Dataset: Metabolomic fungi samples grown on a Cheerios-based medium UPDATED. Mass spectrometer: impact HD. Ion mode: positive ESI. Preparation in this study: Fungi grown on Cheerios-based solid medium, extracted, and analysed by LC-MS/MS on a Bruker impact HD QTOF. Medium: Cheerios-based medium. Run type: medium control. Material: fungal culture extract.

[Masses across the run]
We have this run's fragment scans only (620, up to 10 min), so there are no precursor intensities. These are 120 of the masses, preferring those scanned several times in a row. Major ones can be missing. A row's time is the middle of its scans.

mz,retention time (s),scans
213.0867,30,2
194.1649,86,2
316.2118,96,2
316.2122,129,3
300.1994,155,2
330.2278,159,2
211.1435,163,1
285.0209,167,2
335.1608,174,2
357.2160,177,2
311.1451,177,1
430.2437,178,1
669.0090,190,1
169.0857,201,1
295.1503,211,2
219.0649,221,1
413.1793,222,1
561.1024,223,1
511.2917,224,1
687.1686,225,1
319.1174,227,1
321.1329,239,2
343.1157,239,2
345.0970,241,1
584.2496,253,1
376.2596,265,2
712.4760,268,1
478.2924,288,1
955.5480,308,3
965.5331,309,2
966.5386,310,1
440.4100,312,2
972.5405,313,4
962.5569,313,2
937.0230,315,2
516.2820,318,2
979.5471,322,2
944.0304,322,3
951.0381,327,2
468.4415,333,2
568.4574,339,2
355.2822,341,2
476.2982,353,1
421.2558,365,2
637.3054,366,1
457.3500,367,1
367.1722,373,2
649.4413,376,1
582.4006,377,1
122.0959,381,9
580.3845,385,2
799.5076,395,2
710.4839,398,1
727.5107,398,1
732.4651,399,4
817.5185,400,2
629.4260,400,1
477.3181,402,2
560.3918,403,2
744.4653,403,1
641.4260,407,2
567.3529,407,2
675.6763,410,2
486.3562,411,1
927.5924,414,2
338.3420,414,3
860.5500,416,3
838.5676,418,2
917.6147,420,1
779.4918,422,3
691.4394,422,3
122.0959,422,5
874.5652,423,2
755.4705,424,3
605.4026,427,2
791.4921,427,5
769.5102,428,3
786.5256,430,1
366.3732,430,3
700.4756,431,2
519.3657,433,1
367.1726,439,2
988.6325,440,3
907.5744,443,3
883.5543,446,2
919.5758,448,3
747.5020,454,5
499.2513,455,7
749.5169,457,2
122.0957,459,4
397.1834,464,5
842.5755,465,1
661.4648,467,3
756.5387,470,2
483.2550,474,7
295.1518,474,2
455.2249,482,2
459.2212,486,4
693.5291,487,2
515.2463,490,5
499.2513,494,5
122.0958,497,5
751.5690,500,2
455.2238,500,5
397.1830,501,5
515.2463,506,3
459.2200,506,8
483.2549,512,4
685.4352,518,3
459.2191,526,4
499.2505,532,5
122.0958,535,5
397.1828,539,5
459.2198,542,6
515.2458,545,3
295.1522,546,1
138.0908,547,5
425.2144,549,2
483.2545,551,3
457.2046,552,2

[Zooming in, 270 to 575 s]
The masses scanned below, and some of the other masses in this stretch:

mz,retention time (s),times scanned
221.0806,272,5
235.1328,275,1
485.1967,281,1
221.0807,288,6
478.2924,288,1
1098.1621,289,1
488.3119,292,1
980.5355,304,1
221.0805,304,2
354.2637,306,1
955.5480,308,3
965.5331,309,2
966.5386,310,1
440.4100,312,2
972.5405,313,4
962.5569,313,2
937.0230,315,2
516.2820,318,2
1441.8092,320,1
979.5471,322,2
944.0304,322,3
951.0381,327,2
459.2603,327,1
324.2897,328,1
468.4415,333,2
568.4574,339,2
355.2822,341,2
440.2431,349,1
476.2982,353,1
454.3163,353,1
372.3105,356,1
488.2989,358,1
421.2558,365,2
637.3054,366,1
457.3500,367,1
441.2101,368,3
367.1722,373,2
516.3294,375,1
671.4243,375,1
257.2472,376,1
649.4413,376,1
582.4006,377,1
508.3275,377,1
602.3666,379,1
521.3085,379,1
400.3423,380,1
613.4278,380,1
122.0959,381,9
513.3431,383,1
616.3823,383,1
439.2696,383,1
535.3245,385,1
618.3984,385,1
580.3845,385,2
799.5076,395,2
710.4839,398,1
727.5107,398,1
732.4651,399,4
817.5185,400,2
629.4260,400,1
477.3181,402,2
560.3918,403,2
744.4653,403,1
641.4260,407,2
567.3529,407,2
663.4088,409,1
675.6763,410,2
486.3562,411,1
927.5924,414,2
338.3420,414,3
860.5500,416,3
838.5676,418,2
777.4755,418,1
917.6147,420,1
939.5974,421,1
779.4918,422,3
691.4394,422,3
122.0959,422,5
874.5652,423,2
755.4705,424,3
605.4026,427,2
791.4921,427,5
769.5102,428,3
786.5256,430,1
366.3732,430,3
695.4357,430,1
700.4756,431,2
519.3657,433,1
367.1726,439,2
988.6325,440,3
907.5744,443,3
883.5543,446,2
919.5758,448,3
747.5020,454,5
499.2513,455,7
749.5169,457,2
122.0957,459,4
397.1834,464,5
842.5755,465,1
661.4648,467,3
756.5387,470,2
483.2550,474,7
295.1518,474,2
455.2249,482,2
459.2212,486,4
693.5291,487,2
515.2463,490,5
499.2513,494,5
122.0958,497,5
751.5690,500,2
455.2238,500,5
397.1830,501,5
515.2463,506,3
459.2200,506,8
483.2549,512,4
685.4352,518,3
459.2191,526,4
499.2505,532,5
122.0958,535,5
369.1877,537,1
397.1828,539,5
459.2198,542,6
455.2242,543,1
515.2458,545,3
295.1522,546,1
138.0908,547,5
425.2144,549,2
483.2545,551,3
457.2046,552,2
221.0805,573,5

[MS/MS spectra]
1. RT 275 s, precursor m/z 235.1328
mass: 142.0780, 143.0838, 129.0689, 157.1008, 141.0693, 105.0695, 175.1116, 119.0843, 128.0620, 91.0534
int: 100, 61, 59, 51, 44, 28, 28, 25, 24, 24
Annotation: Likely formula C14H18O3 ([M+H]+, ion C14H19O3+).
Candidates for C14H18O3 [M+H]+, with the chance of each: 0.23 CC=C(C)C=C(C)c1oc(=O)cc(OC)c1C; 0.10 Phomenin B, CC=C(C)C=C(C)c1cc(OC)c(C)c(=O)o1; 0.67 not listed
Peak assignments: 91.0534: C7H7+; 105.0695: C8H9+; 128.0620: C10H8+•; 129.0689: C10H9+; 141.0693: C11H9+; 142.0780: C11H10+•; 157.1008: C12H13+ (loss of C2H6O3); 175.1116: C12H15O+ (loss of C2H4O2)

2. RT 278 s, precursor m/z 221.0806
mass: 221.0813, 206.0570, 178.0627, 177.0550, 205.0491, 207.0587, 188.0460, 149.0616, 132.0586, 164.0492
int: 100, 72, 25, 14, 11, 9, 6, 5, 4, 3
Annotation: Likely Eugenitin, COc1cc2oc(C)cc(=O)c2c(O)c1C or a close isomer (C12H12O4, [M+H]+). Likely class: Benzopyrans.
Candidates for C12H12O4 [M+H]+, with the chance of each: 0.36 Eugenitin, COc1cc2oc(C)cc(=O)c2c(O)c1C; 0.06 2,6-dimethyl-5-methoxyl-7-hydroxylchromone, COc1c(C)c(O)cc2oc(C)cc(=O)c12; 0.04 Isoeugenitin, COc1cc(O)c2c(=O)cc(C)oc2c1C; 0.54 not listed
Peak assignments: 177.0550: C10H9O3+ (loss of C2H4O); 178.0627: C10H10O3+•; 205.0491: C11H9O4+ (loss of CH4); 206.0570: C11H10O4+•; 221.0813: C12H13O4+ (precursor)

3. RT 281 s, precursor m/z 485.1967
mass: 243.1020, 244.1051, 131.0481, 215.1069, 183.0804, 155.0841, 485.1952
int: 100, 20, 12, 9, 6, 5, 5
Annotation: Best ion formula, uncertain: C30H29O6+.
Peak assignments: 131.0481: C9H7O+; 183.0804: C13H11O+; 215.1069: C14H15O2+; 243.1020: C15H15O3+; 485.1952: C30H29O6+ (precursor)

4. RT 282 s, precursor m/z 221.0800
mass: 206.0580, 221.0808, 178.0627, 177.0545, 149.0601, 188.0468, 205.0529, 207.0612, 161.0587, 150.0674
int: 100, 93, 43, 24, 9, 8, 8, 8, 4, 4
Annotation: Composition C12H13O4+; not identified further.

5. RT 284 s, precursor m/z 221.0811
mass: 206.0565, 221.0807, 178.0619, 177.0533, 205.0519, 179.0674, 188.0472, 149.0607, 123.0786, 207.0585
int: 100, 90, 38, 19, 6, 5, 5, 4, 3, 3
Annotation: Likely Eugenitin, COc1cc2oc(C)cc(=O)c2c(O)c1C or a close isomer (C12H12O4, [M+H]+).
Candidates for C12H12O4 [M+H]+, with the chance of each: 0.36 Eugenitin, COc1cc2oc(C)cc(=O)c2c(O)c1C; 0.06 2,6-dimethyl-5-methoxyl-7-hydroxylchromone, COc1c(C)c(O)cc2oc(C)cc(=O)c12; 0.04 Isoeugenitin, COc1cc(O)c2c(=O)cc(C)oc2c1C; 0.54 not listed
Peak assignments: 177.0533: C10H9O3+ (loss of C2H4O); 178.0619: C10H10O3+•; 206.0565: C11H10O4+•; 221.0807: C12H13O4+ (precursor)

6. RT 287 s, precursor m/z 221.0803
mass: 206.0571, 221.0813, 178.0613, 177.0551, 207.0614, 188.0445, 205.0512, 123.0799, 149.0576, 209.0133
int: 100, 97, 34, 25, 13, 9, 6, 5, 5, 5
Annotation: Likely Eugenitin, COc1cc2oc(C)cc(=O)c2c(O)c1C or a close isomer (C12H12O4, [M+H]+). Likely class: Benzopyrans.
Candidates for C12H12O4 [M+H]+, with the chance of each: 0.36 Eugenitin, COc1cc2oc(C)cc(=O)c2c(O)c1C; 0.06 2,6-dimethyl-5-methoxyl-7-hydroxylchromone, COc1c(C)c(O)cc2oc(C)cc(=O)c12; 0.04 Isoeugenitin, COc1cc(O)c2c(=O)cc(C)oc2c1C; 0.54 not listed
Peak assignments: 177.0551: C10H9O3+ (loss of C2H4O); 178.0613: C10H10O3+•; 206.0571: C11H10O4+•; 221.0813: C12H13O4+ (precursor)

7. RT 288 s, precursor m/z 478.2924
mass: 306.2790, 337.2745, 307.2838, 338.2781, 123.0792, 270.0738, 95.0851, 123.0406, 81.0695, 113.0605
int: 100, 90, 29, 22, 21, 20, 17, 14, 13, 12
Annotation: lysophosphatidylethanolamine; LPE 18:2; C23H44NO7P; [M+H]+.
Peak assignments: 81.0695: C6H9+; 95.0851: C7H11+; 270.0738: C8H17NO7P+; 306.2790: C20H36NO+; 337.2745: C21H37O3+

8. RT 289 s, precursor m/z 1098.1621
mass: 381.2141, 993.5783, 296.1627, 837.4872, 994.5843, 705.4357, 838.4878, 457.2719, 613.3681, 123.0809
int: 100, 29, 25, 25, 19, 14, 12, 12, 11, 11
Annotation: No confident match or formula.

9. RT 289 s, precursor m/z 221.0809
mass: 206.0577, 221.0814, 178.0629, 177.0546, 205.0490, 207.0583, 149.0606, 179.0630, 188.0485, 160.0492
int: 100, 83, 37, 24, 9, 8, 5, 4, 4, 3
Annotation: Likely Eugenitin, COc1cc2oc(C)cc(=O)c2c(O)c1C or a close isomer (C12H12O4, [M+H]+).
Candidates for C12H12O4 [M+H]+, with the chance of each: 0.36 Eugenitin, COc1cc2oc(C)cc(=O)c2c(O)c1C; 0.06 2,6-dimethyl-5-methoxyl-7-hydroxylchromone, COc1c(C)c(O)cc2oc(C)cc(=O)c12; 0.04 Isoeugenitin, COc1cc(O)c2c(=O)cc(C)oc2c1C; 0.54 not listed
Peak assignments: 177.0546: C10H9O3+ (loss of C2H4O); 178.0629: C10H10O3+•; 205.0490: C11H9O4+ (loss of CH4); 206.0577: C11H10O4+•; 221.0814: C12H13O4+ (precursor)

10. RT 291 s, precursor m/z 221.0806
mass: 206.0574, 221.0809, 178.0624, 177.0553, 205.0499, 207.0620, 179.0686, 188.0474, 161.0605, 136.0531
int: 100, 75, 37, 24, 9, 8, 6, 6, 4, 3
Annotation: Likely formula C12H12O4 ([M+H]+, ion C12H13O4+). A better scan would help confirm this.
Peak assignments: 178.0624: C10H10O3+•; 205.0499: C11H9O4+ (loss of CH4); 206.0574: C11H10O4+•; 221.0809: C12H13O4+ (precursor)

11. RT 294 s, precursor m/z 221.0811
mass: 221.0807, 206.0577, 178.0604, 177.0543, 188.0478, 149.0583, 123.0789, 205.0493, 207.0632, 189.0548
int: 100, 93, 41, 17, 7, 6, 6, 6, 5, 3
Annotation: Likely formula C12H12O4 ([M+H]+, ion C12H13O4+). A better scan would help confirm this.
Peak assignments: 177.0543: C10H9O3+ (loss of C2H4O); 205.0493: C11H9O4+ (loss of CH4); 206.0577: C11H10O4+•; 221.0807: C12H13O4+ (precursor)

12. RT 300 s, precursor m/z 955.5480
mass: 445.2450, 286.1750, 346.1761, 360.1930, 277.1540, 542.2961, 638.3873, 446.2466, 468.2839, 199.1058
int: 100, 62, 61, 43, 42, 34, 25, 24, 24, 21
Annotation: Unknown.

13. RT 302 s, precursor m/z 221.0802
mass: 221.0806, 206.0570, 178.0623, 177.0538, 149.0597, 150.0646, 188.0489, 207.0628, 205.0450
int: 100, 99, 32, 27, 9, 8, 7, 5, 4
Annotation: Likely formula C12H12O4 ([M+H]+, ion C12H13O4+). A better scan would help confirm this.
Peak assignments: 149.0597: C9H9O2+ (loss of C3H4O2); 177.0538: C10H9O3+ (loss of C2H4O); 178.0623: C10H10O3+•; 206.0570: C11H10O4+•; 221.0806: C12H13O4+ (precursor)

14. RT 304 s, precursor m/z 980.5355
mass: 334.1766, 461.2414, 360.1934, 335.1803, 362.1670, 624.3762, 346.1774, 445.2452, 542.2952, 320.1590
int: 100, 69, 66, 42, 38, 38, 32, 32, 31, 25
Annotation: Unassigned.

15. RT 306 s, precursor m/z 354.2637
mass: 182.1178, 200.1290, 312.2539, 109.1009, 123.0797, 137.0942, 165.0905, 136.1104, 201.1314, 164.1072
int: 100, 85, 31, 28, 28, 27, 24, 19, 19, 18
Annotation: Composition C20H36NO4+; not identified further.
Peak assignments: 109.1009: C8H13+; 164.1072: C10H14NO+; 165.0905: C10H13O2+; 182.1178: C10H16NO2+; 312.2539: C18H34NO3+ (loss of C2H2O)

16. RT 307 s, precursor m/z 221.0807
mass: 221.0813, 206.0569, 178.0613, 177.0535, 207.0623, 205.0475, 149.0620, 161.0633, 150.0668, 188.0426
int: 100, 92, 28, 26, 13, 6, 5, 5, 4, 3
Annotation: Likely Eugenitin, COc1cc2oc(C)cc(=O)c2c(O)c1C or a close isomer (C12H12O4, [M+H]+).
Candidates for C12H12O4 [M+H]+, with the chance of each: 0.36 Eugenitin, COc1cc2oc(C)cc(=O)c2c(O)c1C; 0.06 2,6-dimethyl-5-methoxyl-7-hydroxylchromone, COc1c(C)c(O)cc2oc(C)cc(=O)c12; 0.04 Isoeugenitin, COc1cc(O)c2c(=O)cc(C)oc2c1C; 0.54 not listed
Peak assignments: 177.0535: C10H9O3+ (loss of C2H4O); 178.0613: C10H10O3+•; 206.0569: C11H10O4+•; 221.0813: C12H13O4+ (precursor)

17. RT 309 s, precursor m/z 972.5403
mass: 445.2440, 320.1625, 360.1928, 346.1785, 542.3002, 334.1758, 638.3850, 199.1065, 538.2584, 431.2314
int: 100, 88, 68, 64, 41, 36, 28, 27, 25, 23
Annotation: Not annotated.

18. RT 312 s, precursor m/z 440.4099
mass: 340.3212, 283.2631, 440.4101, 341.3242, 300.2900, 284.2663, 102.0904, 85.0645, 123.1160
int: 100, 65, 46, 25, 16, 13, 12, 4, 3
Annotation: Likely formula C27H53NO3 ([M+H]+, ion C27H54NO3+).
Candidates for C27H53NO3 [M+H]+, with the chance of each: 0.20 CCCCCCCCCCCCCCCC(=O)OCCN1C(C)(C)CC(O)CC1(C)C (in silico); 0.80 not listed
Peak assignments: 102.0904: C5H12NO+; 283.2631: C18H35O2+; 300.2900: C18H38NO2+; 340.3212: C21H42NO2+; 440.4101: C27H54NO3+ (precursor)

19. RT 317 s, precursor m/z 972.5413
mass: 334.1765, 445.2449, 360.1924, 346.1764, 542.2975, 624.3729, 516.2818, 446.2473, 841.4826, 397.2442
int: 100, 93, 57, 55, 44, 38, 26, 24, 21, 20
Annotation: Not annotated.

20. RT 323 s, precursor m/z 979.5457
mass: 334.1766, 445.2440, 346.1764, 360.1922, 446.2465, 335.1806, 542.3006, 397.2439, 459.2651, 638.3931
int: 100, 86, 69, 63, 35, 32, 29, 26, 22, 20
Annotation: No annotation.

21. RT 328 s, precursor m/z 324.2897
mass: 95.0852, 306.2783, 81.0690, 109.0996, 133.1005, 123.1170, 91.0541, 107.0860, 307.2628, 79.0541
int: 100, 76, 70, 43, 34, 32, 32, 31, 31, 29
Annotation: Composition C20H38NO2+; not identified further.
Peak assignments: 79.0541: C6H7+; 81.0690: C6H9+; 91.0541: C7H7+; 95.0852: C7H11+; 107.0860: C8H11+; 123.1170: C9H15+; 133.1005: C10H13+; 306.2783: C20H36NO+ (loss of H2O); 307.2628: C20H35O2+ (loss of NH3)

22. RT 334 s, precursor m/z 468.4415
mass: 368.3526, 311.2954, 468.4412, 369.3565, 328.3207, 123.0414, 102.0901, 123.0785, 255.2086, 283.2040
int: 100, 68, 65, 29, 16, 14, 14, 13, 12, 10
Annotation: Composition C29H58NO3+; not identified further.

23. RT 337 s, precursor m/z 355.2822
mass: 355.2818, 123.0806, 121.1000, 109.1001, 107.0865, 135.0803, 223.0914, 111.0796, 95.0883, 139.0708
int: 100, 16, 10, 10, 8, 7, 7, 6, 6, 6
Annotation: Fragments with one fitting formula: 135.0803 C9H11O+.

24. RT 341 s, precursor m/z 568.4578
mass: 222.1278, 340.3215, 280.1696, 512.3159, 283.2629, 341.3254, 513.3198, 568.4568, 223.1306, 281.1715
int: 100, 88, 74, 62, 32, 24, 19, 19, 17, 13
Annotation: Likely formula C33H61NO6 ([M+H]+, ion C33H62NO6+). A better scan would help confirm this.
Candidates for C33H61NO6 [M+H]+, with the chance of each: 0.15 CCCCCCCCCCCCCCCCCC(=O)OCCN1C(C)(C)CC(OC(=O)CCC(=O)O)CC1(C)C (in silico); 0.85 not listed
Peak assignments: 222.1278: C16H16N+; 280.1696: C19H22NO+; 283.2629: C18H35O2+; 340.3215: C21H42NO2+; 568.4568: C33H62NO6+ (precursor)

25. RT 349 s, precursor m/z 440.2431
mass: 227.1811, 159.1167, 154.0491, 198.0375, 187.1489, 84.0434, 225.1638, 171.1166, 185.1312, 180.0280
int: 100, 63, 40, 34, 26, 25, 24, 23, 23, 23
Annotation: Best ion formula, uncertain: C26H34NO5+.
Peak assignments: 84.0434: C4H6NO+; 154.0491: C7H8NO3+; 159.1167: C12H15+; 171.1166: C13H15+; 180.0280: C8H6NO4+; 185.1312: C14H17+; 225.1638: C17H21+

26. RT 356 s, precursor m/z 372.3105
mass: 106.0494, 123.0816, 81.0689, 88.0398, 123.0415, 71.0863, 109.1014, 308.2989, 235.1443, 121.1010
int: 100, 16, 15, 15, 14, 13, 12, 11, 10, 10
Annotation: Composition C21H42NO4+; not identified further. Likely class: Carboxylic acids and derivatives.
Peak assignments: 71.0863: C5H11+; 81.0689: C6H9+; 88.0398: C3H6NO2+; 106.0494: C3H8NO3+; 109.1014: C8H13+; 121.1010: C9H13+

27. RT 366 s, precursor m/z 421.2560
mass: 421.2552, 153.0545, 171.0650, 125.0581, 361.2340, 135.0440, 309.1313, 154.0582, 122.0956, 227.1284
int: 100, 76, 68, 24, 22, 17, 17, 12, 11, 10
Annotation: Best ion formula, uncertain: C22H38NaO6+.
Peak assignments: 135.0440: C8H7O2+; 153.0545: C8H9O3+; 171.0650: C8H11O4+; 309.1313: C14H22NaO6+; 361.2340: C20H34NaO4+ (loss of C2H4O2); 421.2552: C22H38NaO6+ (precursor)

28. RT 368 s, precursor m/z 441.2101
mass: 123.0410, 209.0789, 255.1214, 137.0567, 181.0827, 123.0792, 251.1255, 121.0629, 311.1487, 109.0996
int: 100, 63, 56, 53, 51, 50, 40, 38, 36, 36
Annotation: Likely formula C20H34O9 ([M+Na]+, ion C20H34NaO9+). A better scan would help confirm this.
Peak assignments: 121.0629: C6H10NaO+; 251.1255: C12H20NaO4+; 255.1214: C13H19O5+; 311.1487: C16H23O6+

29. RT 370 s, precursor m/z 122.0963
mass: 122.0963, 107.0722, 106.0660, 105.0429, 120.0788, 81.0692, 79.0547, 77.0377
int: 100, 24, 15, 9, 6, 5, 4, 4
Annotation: Likely formula C8H11N ([M+H]+, ion C8H12N+).
Candidates for C8H11N [M+H]+, with the chance of each: 0.21 2,4,6-Trimethylpyridine, Cc1cc(C)nc(C)c1; 0.04 3,5-Xylidine, Cc1cc(C)cc(N)c1; 0.03 2,3-Xylidine, Cc1cccc(N)c1C; 0.03 2,4-Dimethylaniline, Cc1ccc(N)c(C)c1; 0.69 not listed
Peak assignments: 77.0377: C6H5+ (loss of C2H7N); 79.0547: C6H7+ (loss of C2H5N); 81.0692: C6H9+ (loss of C2H3N); 107.0722: C7H9N+•; 122.0963: C8H12N+ (precursor)

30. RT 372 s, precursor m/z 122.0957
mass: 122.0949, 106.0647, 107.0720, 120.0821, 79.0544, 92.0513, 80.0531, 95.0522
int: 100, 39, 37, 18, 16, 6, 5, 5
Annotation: Likely formula C8H11N ([M+H]+, ion C8H12N+).
Candidates for C8H11N [M+H]+, with the chance of each: 0.21 2,4,6-Trimethylpyridine, Cc1cc(C)nc(C)c1; 0.04 3,5-Xylidine, Cc1cc(C)cc(N)c1; 0.03 2,3-Xylidine, Cc1cccc(N)c1C; 0.03 2,4-Dimethylaniline, Cc1ccc(N)c(C)c1; 0.69 not listed
Peak assignments: 79.0544: C6H7+ (loss of C2H5N); 106.0647: C7H8N+ (loss of CH4); 107.0720: C7H9N+•; 122.0949: C8H12N+ (precursor)

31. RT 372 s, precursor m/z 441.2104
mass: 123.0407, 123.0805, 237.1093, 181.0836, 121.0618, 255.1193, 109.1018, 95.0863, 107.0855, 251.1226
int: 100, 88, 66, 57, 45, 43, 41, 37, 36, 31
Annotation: Likely formula C20H34O9 ([M+Na]+, ion C20H34NaO9+). A better scan would help confirm this.
Peak assignments: 107.0855: C8H11+; 109.1018: C8H13+; 121.0618: C6H10NaO+; 237.1093: C11H18NaO4+; 255.1193: C11H20NaO5+

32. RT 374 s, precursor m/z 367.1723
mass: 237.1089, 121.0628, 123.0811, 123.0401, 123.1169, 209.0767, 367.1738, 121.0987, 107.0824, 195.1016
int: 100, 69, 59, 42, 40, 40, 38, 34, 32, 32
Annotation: Best ion formula, uncertain: C17H28NaO7+. The call may need more than this one scan.
Peak assignments: 121.0628: C6H10NaO+; 123.1169: C9H15+; 195.1016: C11H15O3+; 237.1089: C11H18NaO4+; 367.1738: C17H28NaO7+ (precursor)

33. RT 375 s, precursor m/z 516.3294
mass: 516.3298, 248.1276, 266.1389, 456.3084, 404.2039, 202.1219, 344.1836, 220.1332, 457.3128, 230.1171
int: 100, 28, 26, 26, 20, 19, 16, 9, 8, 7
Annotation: Likely formula C28H47NO6 ([M+Na]+, ion C28H47NNaO6+).
Peak assignments: 202.1219: C13H16NO+; 220.1332: C13H18NO2+; 230.1171: C14H16NO2+; 248.1276: C14H18NO3+; 266.1389: C14H20NO4+; 344.1836: C18H27NNaO4+; 404.2039: C20H31NNaO6+; 456.3084: C26H43NNaO4+ (loss of C2H4O2); 516.3298: C28H47NNaO6+ (precursor)

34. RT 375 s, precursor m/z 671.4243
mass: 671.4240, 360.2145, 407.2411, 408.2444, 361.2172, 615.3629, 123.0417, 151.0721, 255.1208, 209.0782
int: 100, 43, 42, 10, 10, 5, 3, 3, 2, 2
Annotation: Formula candidates: C36H60N2NaO8+, score 0.11.

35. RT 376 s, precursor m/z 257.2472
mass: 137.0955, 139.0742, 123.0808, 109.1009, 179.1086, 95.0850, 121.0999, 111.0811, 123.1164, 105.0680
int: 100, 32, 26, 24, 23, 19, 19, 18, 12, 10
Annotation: Likely formula C16H32O2 ([M+H]+, ion C16H33O2+).

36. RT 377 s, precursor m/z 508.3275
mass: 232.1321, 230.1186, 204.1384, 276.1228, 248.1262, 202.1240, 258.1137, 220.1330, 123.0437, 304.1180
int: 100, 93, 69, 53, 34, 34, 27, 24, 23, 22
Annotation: Best ion formula, uncertain: C28H46NO7+.
Peak assignments: 204.1384: C13H18NO+; 220.1330: C13H18NO2+; 232.1321: C14H18NO2+; 276.1228: C15H18NO4+

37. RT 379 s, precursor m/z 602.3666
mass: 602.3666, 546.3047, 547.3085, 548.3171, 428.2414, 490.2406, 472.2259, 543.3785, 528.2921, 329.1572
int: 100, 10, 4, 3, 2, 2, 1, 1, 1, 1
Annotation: Precursor loses C4H8 to 546.3047.

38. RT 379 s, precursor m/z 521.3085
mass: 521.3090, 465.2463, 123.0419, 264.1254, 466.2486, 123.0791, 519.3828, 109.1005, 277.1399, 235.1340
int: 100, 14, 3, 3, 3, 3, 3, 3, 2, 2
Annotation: Likely formula C27H46O8 ([M+Na]+, ion C27H46NaO8+). A better scan would help confirm this.
Peak assignments: 109.1005: C8H13+; 277.1399: C14H22NaO4+; 465.2463: C23H38NaO8+ (loss of C4H8); 521.3090: C27H46NaO8+ (precursor)

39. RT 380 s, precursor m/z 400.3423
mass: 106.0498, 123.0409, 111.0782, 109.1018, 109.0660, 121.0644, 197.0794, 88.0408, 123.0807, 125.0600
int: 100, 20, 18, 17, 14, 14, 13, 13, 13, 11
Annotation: Composition C23H46NO4+; not identified further.
Peak assignments: 106.0498: C3H8NO3+; 109.1018: C8H13+; 121.0644: C8H9O+; 125.0600: C7H9O2+

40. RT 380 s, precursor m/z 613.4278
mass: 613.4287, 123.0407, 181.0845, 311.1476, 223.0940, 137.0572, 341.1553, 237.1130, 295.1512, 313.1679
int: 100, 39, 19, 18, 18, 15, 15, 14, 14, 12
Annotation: Unassigned.

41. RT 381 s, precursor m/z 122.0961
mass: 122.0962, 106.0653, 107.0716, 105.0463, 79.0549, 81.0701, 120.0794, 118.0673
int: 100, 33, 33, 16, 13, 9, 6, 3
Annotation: Likely formula C8H11N ([M+H]+, ion C8H12N+). A better scan would help confirm this.
Candidates for C8H11N [M+H]+, with the chance of each: 0.31 2,4,6-Trimethylpyridine, Cc1cc(C)nc(C)c1; 0.03 2,3,6-trimethylpyridine, Cc1ccc(C)c(C)n1; 0.66 not listed
Peak assignments: 79.0549: C6H7+ (loss of C2H5N); 81.0701: C6H9+ (loss of C2H3N); 106.0653: C7H8N+ (loss of CH4); 122.0962: C8H12N+ (precursor)

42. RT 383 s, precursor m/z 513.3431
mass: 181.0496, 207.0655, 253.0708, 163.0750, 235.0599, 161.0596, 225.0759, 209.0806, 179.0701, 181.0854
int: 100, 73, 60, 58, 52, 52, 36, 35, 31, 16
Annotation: Likely formula C28H48O8 ([M+H]+, ion C28H49O8+).
Peak assignments: 161.0596: C10H9O2+; 163.0750: C10H11O2+; 179.0701: C10H11O3+; 181.0496: C9H9O4+; 207.0655: C11H11O4+; 225.0759: C11H13O5+; 235.0599: C12H11O5+; 253.0708: C12H13O6+

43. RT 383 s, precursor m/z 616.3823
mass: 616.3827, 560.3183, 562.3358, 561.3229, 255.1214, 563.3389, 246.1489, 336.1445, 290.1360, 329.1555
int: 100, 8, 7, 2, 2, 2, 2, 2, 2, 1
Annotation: Precursor loses C4H8 to 560.3183.

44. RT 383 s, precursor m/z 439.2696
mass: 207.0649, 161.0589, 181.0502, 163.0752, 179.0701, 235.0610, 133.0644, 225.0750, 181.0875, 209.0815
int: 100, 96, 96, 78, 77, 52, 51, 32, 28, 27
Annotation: Likely formula C24H38O7 ([M+H]+, ion C24H39O7+).
Peak assignments: 133.0644: C9H9O+; 161.0589: C10H9O2+; 163.0752: C10H11O2+; 179.0701: C10H11O3+; 207.0649: C11H11O4+; 225.0750: C11H13O5+

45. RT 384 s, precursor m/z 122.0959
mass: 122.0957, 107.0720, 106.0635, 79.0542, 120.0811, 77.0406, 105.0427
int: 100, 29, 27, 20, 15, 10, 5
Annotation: Likely formula C8H11N ([M+H]+, ion C8H12N+).

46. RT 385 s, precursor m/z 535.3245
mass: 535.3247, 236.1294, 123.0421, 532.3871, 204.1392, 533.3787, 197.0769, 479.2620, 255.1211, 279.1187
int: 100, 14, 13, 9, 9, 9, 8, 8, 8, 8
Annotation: Elutes with scan 42, and together they fit one molecule, C28H48O8, as [M+H]+ there and [M+Na]+ here. The ion is then C28H48NaO8+.

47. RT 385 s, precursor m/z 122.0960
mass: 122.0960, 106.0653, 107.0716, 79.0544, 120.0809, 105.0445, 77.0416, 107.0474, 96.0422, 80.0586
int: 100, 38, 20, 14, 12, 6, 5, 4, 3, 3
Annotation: Likely formula C8H11N ([M+H]+, ion C8H12N+). A better scan would help confirm this.
Candidates for C8H11N [M+H]+, with the chance of each: 0.31 2,4,6-Trimethylpyridine, Cc1cc(C)nc(C)c1; 0.03 2,3,6-trimethylpyridine, Cc1ccc(C)c(C)n1; 0.66 not listed
Peak assignments: 79.0544: C6H7+ (loss of C2H5N); 106.0653: C7H8N+ (loss of CH4); 122.0960: C8H12N+ (precursor)

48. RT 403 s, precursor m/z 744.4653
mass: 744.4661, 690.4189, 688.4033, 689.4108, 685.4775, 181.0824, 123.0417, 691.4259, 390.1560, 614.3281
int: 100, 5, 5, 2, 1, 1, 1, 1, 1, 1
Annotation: Precursor loses C4H8 to 688.4033.

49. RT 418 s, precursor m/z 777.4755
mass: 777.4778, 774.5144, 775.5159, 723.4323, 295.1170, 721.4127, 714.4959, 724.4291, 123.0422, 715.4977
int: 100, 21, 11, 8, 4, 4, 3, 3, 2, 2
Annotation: Precursor loses C4H8 to 721.4127.

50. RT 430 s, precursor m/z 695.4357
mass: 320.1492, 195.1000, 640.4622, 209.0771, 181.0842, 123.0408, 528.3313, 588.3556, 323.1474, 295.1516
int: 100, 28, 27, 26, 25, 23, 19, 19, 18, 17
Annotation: Unassigned.

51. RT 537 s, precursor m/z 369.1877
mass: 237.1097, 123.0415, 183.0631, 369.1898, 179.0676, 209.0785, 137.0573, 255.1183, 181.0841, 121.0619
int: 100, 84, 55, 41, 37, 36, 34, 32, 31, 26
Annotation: Best ion formula, uncertain: C17H30NaO7+. A better scan would help confirm this.
Peak assignments: 121.0619: C6H10NaO+; 179.0676: C8H12NaO3+; 183.0631: C7H12NaO4+; 237.1097: C11H18NaO4+; 369.1898: C17H30NaO7+ (precursor)

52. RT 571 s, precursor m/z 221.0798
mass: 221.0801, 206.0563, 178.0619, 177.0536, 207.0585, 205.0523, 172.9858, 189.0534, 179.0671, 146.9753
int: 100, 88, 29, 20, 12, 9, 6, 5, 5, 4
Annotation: Formula candidates: C12H13O4+, score 0.63. Assuming C12H13O4+: assigned ions: 189.0534 C11H9O3+, 177.0536 C10H9O3+. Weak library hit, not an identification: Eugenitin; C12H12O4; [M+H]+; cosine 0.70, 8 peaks.

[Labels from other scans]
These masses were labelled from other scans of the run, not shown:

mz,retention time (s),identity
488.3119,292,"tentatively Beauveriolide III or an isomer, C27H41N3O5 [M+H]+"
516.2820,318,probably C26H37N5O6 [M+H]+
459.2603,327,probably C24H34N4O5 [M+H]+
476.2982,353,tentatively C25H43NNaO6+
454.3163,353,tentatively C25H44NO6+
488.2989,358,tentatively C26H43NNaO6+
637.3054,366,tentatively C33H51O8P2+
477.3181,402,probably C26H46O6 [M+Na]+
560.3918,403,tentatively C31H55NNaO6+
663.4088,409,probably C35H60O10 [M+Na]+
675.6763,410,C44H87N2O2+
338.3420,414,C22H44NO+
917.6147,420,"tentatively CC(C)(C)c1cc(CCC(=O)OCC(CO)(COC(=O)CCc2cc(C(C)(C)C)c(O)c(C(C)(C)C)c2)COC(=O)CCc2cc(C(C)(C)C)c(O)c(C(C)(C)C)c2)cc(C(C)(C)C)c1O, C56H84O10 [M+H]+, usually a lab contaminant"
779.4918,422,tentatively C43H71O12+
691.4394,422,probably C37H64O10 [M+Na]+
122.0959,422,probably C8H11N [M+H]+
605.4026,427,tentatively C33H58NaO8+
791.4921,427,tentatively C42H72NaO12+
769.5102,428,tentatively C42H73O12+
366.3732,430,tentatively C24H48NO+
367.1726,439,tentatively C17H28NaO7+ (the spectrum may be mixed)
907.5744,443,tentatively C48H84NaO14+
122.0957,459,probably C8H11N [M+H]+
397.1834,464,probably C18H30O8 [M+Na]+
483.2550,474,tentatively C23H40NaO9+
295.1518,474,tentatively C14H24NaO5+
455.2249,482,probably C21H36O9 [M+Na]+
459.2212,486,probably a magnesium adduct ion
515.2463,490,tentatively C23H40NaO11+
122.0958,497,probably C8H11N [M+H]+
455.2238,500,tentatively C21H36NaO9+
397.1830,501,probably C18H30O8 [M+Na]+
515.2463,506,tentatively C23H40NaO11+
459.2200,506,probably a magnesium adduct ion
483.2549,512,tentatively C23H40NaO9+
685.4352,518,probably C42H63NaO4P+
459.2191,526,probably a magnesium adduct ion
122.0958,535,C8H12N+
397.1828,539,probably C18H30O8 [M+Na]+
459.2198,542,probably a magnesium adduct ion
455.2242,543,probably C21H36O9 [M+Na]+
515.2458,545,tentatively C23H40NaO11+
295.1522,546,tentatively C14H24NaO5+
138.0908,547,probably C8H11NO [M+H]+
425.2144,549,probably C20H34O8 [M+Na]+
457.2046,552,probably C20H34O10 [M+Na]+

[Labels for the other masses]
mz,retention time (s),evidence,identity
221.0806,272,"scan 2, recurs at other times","likely Eugenitin or an isomer, C12H12O4 [M+H]+ (perhaps background, or a peak's tail)"
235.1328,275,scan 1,probably C14H18O3 [M+H]+
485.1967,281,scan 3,tentatively C30H29O6+
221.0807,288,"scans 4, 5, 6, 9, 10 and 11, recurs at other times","likely Eugenitin or an isomer, C12H12O4 [M+H]+ (perhaps background, or a peak's tail)"
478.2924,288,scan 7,"LPE 18:2, C23H44NO7P [M+H]+"
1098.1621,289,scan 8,unassigned
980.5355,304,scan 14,unassigned
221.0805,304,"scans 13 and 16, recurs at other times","likely Eugenitin or an isomer, C12H12O4 [M+H]+ (perhaps background, or a peak's tail)"
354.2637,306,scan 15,C20H36NO4+
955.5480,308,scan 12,unassigned
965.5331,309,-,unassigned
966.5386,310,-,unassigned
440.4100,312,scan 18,probably C27H53NO3 [M+H]+
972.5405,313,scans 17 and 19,unassigned
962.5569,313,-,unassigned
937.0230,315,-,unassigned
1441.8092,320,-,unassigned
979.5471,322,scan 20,unassigned
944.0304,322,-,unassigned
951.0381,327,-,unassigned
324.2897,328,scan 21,C20H38NO2+
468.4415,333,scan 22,probably C29H58NO3+
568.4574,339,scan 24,probably C33H61NO6 [M+H]+
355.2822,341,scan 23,unassigned
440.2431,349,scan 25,tentatively C26H34NO5+
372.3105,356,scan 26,C21H42NO4+
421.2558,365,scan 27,tentatively C22H38NaO6+
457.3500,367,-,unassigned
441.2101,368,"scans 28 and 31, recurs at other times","probably C20H34O9 [M+Na]+ (perhaps background, or a peak's tail)"
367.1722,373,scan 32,tentatively C17H28NaO7+
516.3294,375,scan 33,probably C28H47NO6 [M+Na]+
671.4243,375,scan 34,unassigned
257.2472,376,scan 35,probably C16H32O2 [M+H]+
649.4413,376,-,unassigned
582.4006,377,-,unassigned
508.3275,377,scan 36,tentatively C28H46NO7+
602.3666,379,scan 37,unassigned
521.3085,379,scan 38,probably C27H46O8 [M+Na]+
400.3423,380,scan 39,C23H46NO4+
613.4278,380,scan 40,unassigned
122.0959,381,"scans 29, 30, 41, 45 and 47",probably C8H11N [M+H]+
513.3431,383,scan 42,probably C28H48O8 [M+H]+
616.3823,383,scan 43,unassigned
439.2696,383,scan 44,probably C24H38O7 [M+H]+
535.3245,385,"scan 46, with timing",probably [M+Na]+ of the molecule that gives 513.3431 (C28H48O8)
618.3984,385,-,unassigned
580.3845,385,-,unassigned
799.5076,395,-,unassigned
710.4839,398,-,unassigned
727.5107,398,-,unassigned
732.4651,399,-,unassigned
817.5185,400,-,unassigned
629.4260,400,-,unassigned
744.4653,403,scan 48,unassigned
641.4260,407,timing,probably [M+H]+ of the molecule that gives 663.4088 (C35H60O10)
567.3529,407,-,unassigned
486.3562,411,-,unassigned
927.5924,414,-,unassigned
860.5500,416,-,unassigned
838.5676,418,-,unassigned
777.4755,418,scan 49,unassigned
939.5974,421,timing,"probably [M+Na]+ of the molecule that gives 917.6147 (C56H84O10), usually a lab contaminant"
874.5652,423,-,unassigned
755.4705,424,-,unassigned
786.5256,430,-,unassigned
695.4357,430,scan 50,unassigned
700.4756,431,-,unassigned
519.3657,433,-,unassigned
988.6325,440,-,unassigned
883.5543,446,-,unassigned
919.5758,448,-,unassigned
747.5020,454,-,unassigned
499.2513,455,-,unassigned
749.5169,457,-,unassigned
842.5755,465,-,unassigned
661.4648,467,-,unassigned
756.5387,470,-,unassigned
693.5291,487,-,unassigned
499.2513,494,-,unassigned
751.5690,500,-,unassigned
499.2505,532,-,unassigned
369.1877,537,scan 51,tentatively C17H30NaO7+
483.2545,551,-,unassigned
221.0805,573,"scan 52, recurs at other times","unassigned (perhaps background, or a peak's tail)"

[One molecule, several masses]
- At 383 s, 2 masses probably come from one molecule, C28H48O8: 513.3431 [M+H]+ and 535.3245 [M+Na]+.
- At 409 s, 2 masses probably come from one molecule, C35H60O10: 663.4088 [M+Na]+ and 641.4260 [M+H]+.
- At 420 s, 2 masses probably come from one molecule, tentatively CC(C)(C)c1cc(CCC(=O)OCC(CO)(COC(=O)CCc2cc(C(C)(C)C)c(O)c(C(C)(C)C)c2)COC(=O)CCc2cc(C(C)(C)C)c(O)c(C(C)(C)C)c2)cc(C(C)(C)C)c1O (C56H84O10), usually a lab contaminant: 917.6147 [M+H]+ and 939.5974 [M+Na]+.